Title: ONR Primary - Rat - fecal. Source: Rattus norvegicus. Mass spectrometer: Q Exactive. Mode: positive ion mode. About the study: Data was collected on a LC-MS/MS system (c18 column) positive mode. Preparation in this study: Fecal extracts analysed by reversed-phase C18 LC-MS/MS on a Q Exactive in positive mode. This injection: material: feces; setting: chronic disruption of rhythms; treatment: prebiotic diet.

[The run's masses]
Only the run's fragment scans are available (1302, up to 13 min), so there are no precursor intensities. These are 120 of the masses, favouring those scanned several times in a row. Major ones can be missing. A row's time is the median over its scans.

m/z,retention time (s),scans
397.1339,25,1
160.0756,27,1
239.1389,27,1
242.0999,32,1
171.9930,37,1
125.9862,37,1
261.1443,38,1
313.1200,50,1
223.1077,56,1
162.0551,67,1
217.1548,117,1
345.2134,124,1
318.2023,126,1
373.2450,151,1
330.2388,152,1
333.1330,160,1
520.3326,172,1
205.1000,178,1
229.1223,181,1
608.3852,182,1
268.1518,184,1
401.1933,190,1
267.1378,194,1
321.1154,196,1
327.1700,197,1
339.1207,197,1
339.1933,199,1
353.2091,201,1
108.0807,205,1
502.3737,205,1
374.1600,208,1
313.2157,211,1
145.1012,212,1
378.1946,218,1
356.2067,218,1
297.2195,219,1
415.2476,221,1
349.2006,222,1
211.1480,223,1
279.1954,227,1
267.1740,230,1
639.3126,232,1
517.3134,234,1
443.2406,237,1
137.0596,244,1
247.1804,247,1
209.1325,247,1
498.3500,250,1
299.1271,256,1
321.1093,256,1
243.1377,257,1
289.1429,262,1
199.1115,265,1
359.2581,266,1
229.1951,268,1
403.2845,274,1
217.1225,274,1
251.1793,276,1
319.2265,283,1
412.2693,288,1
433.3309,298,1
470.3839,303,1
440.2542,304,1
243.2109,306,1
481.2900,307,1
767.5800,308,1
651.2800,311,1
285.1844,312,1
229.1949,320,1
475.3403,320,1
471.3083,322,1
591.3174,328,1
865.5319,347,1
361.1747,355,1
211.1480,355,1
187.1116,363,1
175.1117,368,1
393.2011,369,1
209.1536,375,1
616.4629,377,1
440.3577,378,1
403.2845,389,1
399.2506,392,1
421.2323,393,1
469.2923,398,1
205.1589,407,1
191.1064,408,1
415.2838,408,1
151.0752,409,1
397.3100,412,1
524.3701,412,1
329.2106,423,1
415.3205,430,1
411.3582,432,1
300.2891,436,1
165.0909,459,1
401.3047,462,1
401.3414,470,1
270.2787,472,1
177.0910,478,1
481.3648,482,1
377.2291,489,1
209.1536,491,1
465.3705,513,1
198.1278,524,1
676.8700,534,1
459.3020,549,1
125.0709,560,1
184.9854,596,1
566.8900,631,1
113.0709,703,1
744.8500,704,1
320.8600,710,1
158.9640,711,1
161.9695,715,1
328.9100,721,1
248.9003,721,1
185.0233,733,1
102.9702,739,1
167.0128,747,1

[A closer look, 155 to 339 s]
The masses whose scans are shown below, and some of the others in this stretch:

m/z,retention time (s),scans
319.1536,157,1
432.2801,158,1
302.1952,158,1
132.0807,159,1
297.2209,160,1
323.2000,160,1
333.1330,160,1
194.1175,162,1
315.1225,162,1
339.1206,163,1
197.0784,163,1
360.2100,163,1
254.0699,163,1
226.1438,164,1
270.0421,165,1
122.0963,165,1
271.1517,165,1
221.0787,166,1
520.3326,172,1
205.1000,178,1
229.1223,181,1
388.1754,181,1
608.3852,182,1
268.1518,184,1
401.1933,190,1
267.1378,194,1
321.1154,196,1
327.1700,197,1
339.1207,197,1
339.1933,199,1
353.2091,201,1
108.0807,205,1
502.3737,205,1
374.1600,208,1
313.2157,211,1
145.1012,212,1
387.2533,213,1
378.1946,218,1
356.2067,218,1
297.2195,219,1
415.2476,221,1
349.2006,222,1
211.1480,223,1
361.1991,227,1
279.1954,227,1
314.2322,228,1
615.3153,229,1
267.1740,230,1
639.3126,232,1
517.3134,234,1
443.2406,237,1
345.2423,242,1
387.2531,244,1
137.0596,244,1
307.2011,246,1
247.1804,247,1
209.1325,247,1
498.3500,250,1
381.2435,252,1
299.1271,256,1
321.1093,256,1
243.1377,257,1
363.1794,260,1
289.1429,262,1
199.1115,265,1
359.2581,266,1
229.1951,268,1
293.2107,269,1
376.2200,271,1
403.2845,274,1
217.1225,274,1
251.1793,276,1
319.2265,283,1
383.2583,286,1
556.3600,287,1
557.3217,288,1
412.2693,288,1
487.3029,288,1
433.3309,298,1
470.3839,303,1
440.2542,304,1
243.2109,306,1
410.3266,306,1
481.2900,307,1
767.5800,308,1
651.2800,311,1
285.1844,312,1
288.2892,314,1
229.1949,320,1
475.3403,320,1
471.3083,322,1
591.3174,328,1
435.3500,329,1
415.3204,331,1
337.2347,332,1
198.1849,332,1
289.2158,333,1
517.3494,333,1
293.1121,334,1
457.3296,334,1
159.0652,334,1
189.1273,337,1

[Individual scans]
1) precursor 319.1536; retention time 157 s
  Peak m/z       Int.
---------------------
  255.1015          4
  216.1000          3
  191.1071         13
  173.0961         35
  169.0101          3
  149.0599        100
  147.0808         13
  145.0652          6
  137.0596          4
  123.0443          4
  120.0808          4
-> Ion formula probably C18H23O5+. Confidence 0.70.

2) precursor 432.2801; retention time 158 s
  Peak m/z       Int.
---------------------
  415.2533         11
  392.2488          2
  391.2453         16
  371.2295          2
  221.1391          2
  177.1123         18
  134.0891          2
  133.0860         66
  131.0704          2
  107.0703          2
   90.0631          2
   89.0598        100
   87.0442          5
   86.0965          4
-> Precursor loses NH3 to 415.2533. [M+NH4]+ of C18H38O10, probably Nonaethylene glycol, OCCOCCOCCOCCOCCOCCOCCOCCOCCO. Confidence 0.87. Class: Organooxygen compounds.
Chance of each structure for C18H38O10 [M+NH4]+: Nonaethylene glycol, OCCOCCOCCOCCOCCOCCOCCOCCOCCO, p=0.87 | other, p=0.13

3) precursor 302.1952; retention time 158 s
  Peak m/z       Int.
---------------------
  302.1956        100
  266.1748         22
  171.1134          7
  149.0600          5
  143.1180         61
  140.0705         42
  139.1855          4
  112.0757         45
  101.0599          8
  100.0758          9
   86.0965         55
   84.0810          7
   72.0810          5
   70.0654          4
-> Precursor loses 2 H2O to 266.1748. Ion formula probably C15H28NO5+. This scan alone may not settle the call. Confidence 0.73.

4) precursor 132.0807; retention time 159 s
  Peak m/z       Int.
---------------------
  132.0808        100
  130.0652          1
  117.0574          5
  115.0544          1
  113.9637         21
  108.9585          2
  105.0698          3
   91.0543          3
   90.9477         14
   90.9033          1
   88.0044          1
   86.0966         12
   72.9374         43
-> Ion formula probably C9H10N+.

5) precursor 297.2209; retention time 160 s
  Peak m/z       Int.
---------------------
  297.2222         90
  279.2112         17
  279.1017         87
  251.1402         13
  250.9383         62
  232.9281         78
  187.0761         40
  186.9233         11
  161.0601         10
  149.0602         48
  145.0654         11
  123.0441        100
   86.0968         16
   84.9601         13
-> Precursor loses H2O to 279.2112. Small ions: 86.0968 C5H12N+. Possible markers: 86.0968 (leucine or isoleucine immonium). No formula scored well. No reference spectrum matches.

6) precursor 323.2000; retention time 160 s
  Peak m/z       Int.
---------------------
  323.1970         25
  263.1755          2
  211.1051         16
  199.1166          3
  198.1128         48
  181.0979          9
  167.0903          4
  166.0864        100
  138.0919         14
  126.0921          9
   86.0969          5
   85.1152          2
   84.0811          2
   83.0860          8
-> Small ions: 86.0969 C5H12N+, 83.0860 C6H11+. No formula scored well. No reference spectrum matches.

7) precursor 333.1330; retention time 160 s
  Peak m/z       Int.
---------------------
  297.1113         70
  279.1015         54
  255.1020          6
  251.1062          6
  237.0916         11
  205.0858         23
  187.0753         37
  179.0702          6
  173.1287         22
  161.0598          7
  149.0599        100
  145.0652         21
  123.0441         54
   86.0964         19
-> Precursor loses 2 H2O to 297.1113, 3 H2O to 279.1015, C6H10O4 to 187.0753. Small ions: 173.1287 C8H17N2O2+, 123.0441 C7H7O2+, 86.0964 C5H12N+. Possible markers: 86.0964 (leucine or isoleucine immonium). No formula scored well. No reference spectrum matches.

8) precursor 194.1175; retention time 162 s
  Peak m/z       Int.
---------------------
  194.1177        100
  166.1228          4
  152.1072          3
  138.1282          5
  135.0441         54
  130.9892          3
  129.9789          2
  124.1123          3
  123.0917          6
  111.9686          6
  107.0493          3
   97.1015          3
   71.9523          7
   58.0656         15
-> Precursor loses C3H9N to 135.0441. Fragments: 166.1228 C10H16NO+, 138.1282 C9H16N+, 135.0441 C8H7O2+, 58.0656 C3H8N+. [M]+ of C11H16NO2; a weak lead is (4-carboxyphenyl)methyl-trimethylazanium, C[N+](C)(C)Cc1ccc(C(=O)O)cc1 or something close to it. Confidence 0.51.
Chance of each structure for C11H16NO2 [M]+: (4-carboxyphenyl)methyl-trimethylazanium, C[N+](C)(C)Cc1ccc(C(=O)O)cc1, p=0.29 | (3-carboxyphenyl)methyl-trimethylazanium, C[N+](C)(C)Cc1cccc(C(=O)O)c1, p=0.03 | other, p=0.68

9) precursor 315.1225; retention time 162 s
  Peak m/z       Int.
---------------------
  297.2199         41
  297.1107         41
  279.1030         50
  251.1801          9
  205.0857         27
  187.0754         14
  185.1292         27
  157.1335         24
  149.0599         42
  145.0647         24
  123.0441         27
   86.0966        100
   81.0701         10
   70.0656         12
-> Small ions: 157.1335 C8H17N2O+, 123.0441 C7H7O2+, 86.0966 C5H12N+, 81.0701 C6H9+, 70.0656 C4H8N+. Possible markers: 86.0966 (leucine or isoleucine immonium). No formula scored well. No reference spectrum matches.

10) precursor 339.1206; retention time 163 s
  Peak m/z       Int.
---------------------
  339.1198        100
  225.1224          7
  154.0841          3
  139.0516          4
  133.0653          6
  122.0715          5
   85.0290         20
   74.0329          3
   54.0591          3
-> Ion formula probably C18H20NaO5+. This ion alone may not settle the call. Confidence 0.81.

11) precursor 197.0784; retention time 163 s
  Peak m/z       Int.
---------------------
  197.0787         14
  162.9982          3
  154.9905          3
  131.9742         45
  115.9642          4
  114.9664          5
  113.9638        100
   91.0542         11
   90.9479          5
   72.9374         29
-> Reads as inorganic or metal-containing ion. Confidence 0.80.

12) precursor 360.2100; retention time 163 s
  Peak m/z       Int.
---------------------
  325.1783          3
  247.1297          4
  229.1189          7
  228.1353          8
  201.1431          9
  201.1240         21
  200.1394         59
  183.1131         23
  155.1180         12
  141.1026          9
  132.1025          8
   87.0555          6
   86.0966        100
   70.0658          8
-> Small ions: 155.1180 C8H15N2O+, 141.1026 C7H13N2O+, 132.1025 C6H14NO2+, 86.0966 C5H12N+, 70.0658 C4H8N+. Possible markers: 86.0966 (leucine or isoleucine immonium). No formula scored well. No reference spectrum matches.

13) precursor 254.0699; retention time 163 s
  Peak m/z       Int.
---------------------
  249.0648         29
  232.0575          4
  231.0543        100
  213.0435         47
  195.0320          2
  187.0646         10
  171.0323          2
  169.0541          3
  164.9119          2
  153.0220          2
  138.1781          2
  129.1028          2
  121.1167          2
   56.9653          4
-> Reads as metal adduct ion. Confidence 0.73.

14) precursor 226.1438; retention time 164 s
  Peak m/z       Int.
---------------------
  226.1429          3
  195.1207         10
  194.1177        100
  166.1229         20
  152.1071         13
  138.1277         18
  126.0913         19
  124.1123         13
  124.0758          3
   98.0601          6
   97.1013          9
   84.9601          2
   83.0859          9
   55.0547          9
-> Precursor loses CH4O to 194.1177, C2H4O2 to 166.1229. Ion C12H20NO3+, likely [M+H]+ of C12H19NO3; structure open. Confidence 0.88.

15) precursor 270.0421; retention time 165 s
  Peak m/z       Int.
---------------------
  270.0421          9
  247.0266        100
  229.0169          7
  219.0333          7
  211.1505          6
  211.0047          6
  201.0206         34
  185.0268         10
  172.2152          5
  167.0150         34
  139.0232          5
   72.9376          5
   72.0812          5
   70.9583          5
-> Reads as iron adduct ion (FeC10H16NO4+). Confidence 0.66.

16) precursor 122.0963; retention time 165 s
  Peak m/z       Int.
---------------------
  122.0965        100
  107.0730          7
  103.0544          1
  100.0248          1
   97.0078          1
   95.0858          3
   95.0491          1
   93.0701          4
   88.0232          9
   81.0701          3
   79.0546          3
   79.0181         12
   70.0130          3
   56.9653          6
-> Precursor loses HCN to 95.0858. Ion C8H12N+, likely [M+H]+ of C8H11N; structure open.

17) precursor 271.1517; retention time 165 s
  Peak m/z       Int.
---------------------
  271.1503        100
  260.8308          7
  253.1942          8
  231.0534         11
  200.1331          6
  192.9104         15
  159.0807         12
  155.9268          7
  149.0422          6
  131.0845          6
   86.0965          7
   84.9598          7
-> Reads as inorganic or metal-containing ion. This scan alone may not settle the call. Confidence 0.78.

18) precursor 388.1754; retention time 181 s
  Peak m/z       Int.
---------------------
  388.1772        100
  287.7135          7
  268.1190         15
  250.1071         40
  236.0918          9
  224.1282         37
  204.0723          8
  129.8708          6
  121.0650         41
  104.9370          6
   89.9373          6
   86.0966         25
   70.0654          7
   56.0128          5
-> Composition C21H26NO6+; not identified further. Confidence 0.90.

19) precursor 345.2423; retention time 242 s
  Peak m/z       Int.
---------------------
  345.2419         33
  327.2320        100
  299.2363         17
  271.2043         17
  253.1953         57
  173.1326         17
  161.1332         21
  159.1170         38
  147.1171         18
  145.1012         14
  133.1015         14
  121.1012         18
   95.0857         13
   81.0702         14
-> Level 3: related to the [M+H]+ ion of androstanedione, CC12CCC3C(CCC4CC(=O)CCC43C)C1CCC2=O, with +C3H4O (+56.0262 Da). Likely C22H32O3, observed as [M+H]+. The scaffold is a hypothesis.

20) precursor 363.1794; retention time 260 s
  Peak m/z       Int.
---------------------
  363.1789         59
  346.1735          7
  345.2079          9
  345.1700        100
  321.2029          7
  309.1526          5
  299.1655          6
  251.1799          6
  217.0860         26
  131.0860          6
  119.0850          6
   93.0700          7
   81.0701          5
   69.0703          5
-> Fragment formulas: 345.1700 C20H25O5+, 217.0860 C13H13O3+, 119.0850 C9H11+, 93.0700 C7H9+. Ion formula probably C20H27O6+. Confidence 0.81.

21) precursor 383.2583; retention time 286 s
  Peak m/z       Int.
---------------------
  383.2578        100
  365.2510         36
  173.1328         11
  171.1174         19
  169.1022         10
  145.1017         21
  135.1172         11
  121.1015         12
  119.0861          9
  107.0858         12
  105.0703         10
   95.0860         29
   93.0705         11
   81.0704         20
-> Fragment formulas: 171.1174 C13H15+, 145.1017 C11H13+, 95.0860 C7H11+, 81.0704 C6H9+. Ion formula probably C25H35O3+. Confidence 0.74.

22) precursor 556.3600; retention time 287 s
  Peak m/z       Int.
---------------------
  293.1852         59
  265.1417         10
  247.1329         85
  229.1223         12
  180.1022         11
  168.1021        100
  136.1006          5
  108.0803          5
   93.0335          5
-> Small ions: 108.0803 C7H10N+. Formula candidates: C28H50N3O8+, score 0.11. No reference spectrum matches.

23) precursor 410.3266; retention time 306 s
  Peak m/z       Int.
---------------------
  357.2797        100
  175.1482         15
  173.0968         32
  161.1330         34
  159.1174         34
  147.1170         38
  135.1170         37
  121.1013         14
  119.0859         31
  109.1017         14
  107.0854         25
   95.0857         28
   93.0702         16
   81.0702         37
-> Composition C24H44NO4+; not identified further. Confidence 1.00. Class: Steroids and steroid derivatives.

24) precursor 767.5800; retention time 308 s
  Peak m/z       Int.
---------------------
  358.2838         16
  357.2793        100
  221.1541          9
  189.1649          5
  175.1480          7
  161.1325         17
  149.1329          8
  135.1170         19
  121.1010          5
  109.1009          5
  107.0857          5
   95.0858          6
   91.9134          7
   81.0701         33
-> [M+H]+ of C48H78O7; a weak lead is CC(CCC(=O)OC1CCC2(C)C(CCC3C2CC(O)C2(C)C(C(C)CCC(=O)O)CCC32)C1)C1CCC2C3CCC4CC(O)CCC4(C)C3CC(O)C12C or something close to it. Confidence 0.51. Class: Steroids and steroid derivatives.

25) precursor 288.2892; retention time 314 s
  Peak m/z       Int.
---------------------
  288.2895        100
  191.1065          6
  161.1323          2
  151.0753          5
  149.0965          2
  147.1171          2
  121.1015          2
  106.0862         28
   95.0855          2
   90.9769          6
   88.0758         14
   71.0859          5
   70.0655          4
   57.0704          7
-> Composition C17H38NO2+; not identified further. Confidence 1.00.

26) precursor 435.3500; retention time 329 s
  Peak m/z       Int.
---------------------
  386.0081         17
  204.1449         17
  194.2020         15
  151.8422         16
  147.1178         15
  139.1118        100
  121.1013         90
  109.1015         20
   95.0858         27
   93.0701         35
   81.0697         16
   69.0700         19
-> Small ions: 139.1118 C9H15O+, 121.1013 C9H13+, 109.1015 C8H13+, 95.0858 C7H11+, 93.0701 C7H9+. Formula candidates: C24H51O4S+, score 0.18. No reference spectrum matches.

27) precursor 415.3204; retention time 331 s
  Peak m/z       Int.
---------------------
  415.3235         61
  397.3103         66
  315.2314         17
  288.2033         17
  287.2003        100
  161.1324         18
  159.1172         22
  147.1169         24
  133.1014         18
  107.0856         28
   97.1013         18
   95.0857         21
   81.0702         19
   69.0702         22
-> Precursor loses H2O to 397.3103. Likely trihydroxycholestanoic acid, CC(CCCC(C)C1CCC2C3C(O)CC4CC(O)CCC4(C)C3CC(O)C12C)C(=O)O or a close isomer (C27H46O5, [M+H-2H2O]+). Confidence 0.79. Class: Steroids and steroid derivatives.
Chance of each structure for C27H46O5 [M+H-2H2O]+: trihydroxycholestanoic acid, CC(CCCC(C)C1CCC2C3C(O)CC4CC(O)CCC4(C)C3CC(O)C12C)C(=O)O, p=0.20 | CC(CCCC(C)C1CC(O)C2C3C(O)CC4CC(O)CCC4(C)C3CCC12C)C(=O)O, p=0.06 | CCC1C(O)C2C(CC(O)C3(C)C(C(C)CC(C)C(=O)O)CCC23)C2(C)CCC(O)CC12, p=0.04 | other, p=0.70

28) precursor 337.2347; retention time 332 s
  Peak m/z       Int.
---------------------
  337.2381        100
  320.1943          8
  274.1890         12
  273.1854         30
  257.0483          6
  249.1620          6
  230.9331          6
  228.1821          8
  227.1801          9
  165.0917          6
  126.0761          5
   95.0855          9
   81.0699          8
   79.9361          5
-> Small ions: 95.0855 C7H11+, 81.0699 C6H9+. No formula scored well. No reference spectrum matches.

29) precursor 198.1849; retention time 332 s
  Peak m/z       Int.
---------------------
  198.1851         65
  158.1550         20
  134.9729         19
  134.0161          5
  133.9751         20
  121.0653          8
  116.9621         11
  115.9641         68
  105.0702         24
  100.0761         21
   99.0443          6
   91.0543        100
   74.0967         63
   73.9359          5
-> Ion formula probably C12H24NO+. Confidence 0.90.

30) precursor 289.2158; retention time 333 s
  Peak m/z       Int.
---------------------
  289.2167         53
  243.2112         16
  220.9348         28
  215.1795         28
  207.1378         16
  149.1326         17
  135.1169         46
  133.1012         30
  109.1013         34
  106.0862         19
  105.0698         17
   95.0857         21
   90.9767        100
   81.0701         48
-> Precursor loses CH2O2 to 243.2112. Peaks explained: 135.1169 C10H15+, 133.1012 C10H13+, 109.1013 C8H13+, 81.0701 C6H9+. Composition C19H29O2+; not identified further. Confidence 1.00.

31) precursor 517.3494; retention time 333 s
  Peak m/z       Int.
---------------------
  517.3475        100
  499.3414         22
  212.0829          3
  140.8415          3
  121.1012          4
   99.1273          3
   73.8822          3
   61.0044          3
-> Ion C29H50NaO6+, likely [M+Na]+ of C29H50O6; structure open. Confidence 0.89. Class: Steroids and steroid derivatives. This scan alone may not settle the call.
Chance of each structure for C29H50O6 [M+Na]+: 28-homobrassinolide, CCC(C(C)C)C(O)C(O)C(C)C1CCC2C3COC(=O)C4CC(O)C(O)CC4(C)C3CCC12C, p=0.10 | other, p=0.90

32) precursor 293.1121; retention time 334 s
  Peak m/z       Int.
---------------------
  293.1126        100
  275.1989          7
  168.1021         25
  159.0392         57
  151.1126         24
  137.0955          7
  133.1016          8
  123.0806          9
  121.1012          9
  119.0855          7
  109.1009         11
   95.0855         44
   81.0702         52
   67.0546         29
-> Small ions: 121.1012 C9H13+, 109.1009 C8H13+, 95.0855 C7H11+, 81.0702 C6H9+, 67.0546 C5H7+. No formula scored well. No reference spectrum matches.

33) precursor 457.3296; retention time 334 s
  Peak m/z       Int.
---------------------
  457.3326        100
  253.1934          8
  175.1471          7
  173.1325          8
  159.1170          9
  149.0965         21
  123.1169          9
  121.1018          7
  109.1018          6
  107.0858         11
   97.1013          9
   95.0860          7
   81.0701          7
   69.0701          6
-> Assigned ions: 149.0965 C10H13O+, 107.0858 C8H11+. Ion formula probably C29H45O4+. Confidence 0.54.

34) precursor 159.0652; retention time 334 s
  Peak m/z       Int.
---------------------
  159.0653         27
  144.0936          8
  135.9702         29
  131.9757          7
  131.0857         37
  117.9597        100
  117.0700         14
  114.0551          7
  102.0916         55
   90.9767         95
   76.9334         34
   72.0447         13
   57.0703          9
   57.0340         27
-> Ion formula probably C7H11O4+.

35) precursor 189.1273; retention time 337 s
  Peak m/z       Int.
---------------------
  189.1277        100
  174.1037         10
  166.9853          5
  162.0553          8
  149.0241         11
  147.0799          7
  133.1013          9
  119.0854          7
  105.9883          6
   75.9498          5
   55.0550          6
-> Precursor loses C3H6 to 147.0799. Assigned product ions: 147.0799 C10H11O+, 133.1013 C10H13+, 119.0854 C9H11+, 55.0550 C4H7+. Ion formula probably C13H17O+. Confidence 0.65.
Chance of each structure for C13H16O [M+H]+: 2,6,7,8-tetramethyl-2H-chromene, Cc1cc2c(c(C)c1C)OC(C)C=C2, p=0.17 | 6-methyl-7-propan-2-yl-2H-chromene, Cc1cc2c(cc1C(C)C)OCC=C2, p=0.07 | 4-cyclopentylidene-2,6-dimethylcyclohexa-2,5-dien-1-one, CC1=CC(=C2CCCC2)C=C(C)C1=O, p=0.04 | other, p=0.72

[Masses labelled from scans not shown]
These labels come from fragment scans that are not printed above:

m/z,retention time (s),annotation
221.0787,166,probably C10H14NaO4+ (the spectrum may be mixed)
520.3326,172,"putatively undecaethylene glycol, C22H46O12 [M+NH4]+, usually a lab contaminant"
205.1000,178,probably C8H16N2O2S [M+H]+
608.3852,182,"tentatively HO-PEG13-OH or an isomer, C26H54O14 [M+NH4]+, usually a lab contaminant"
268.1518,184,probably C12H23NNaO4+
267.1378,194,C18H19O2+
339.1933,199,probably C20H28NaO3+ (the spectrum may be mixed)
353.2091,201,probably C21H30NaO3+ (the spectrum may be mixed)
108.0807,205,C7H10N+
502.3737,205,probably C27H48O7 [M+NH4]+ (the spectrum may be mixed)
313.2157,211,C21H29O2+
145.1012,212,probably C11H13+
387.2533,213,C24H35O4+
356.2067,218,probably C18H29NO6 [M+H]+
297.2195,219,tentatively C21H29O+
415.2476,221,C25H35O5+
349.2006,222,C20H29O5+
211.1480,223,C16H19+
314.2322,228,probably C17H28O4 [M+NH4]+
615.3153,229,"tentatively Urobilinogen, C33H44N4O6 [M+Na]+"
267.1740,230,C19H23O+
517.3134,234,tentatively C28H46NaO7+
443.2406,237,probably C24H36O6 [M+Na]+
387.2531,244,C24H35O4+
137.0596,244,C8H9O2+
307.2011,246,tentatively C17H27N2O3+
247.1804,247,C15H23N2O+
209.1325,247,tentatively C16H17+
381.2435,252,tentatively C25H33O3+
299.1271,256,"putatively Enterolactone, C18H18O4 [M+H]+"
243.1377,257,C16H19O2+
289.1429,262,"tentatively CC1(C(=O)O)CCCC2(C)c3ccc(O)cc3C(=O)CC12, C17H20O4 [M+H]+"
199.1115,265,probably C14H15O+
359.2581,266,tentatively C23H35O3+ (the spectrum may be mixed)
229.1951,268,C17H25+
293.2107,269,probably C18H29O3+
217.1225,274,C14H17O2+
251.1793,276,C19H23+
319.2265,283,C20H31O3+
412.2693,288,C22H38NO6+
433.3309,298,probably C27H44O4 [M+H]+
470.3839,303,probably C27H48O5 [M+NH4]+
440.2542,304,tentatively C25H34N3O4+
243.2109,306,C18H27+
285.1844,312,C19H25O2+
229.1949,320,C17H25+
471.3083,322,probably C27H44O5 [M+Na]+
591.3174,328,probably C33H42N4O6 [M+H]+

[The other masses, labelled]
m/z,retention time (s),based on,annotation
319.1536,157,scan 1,tentatively C18H23O5+
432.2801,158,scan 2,"likely Nonaethylene glycol, C18H38O10 [M+NH4]+, usually a lab contaminant"
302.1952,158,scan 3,tentatively C15H28NO5+
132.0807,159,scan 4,tentatively C9H10N+
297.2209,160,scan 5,unassigned
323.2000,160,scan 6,unassigned
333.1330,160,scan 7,unassigned
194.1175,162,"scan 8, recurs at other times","tentatively (4-carboxyphenyl)methyl-trimethylazanium or an isomer, C11H16NO2 [M]+, usually a lab contaminant (perhaps background, or a peak's tail)"
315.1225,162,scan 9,unassigned
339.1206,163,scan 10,tentatively C18H20NaO5+
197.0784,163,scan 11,probably an inorganic or metal-containing ion
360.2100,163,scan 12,unassigned
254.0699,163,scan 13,probably a metal adduct ion
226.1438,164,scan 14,probably C12H19NO3 [M+H]+
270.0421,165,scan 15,probably an iron adduct ion
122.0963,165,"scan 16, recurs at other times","probably C8H11N [M+H]+ (perhaps background, or a peak's tail)"
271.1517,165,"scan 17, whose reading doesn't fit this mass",unassigned
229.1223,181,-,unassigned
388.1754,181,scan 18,C21H26NO6+
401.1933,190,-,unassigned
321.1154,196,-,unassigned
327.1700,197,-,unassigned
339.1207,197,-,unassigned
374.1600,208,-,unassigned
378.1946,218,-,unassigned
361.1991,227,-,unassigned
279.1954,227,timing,probably [M+H-H2O]+ of the molecule that gives 314.2322 (C17H28O4)
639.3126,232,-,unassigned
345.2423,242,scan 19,probably C22H32O3 [M+H]+
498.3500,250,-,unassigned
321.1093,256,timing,probably [M+Na]+ of the molecule that gives 299.1271 (putatively Enterolactone)
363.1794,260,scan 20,tentatively C20H27O6+
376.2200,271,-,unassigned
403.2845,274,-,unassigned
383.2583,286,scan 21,tentatively C25H35O3+
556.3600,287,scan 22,unassigned
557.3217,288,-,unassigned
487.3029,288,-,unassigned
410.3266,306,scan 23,C24H44NO4+
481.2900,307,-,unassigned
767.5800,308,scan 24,"tentatively CC(CCC(=O)OC1CCC2(C)C(CCC3C2CC(O)C2(C)C(C(C)CCC(=O)O)CCC32)C1)C1CCC2C3CCC4CC(O)CCC4(C)C3CC(O)C12C or an isomer, C48H78O7 [M+H]+"
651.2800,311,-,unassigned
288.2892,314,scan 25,C17H38NO2+
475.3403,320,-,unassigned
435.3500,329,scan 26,unassigned
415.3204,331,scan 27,"likely trihydroxycholestanoic acid or an isomer, C27H46O5 [M+H-2H2O]+"
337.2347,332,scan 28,unassigned
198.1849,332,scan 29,tentatively C12H24NO+
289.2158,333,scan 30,C19H29O2+
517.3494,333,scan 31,probably C29H50O6 [M+Na]+
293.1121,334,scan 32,unassigned
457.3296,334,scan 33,tentatively C29H45O4+
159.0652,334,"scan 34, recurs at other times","tentatively C7H11O4+ (perhaps background, or a peak's tail)"
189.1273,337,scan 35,tentatively C13H17O+

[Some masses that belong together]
- At 228 s, 2 masses probably come from one molecule, C17H28O4: 314.2322 [M+NH4]+ and 279.1954 [M+H-H2O]+.
- At 256 s, 2 masses probably come from one molecule, putatively Enterolactone (C18H18O4): 299.1271 [M+H]+ and 321.1093 [M+Na]+.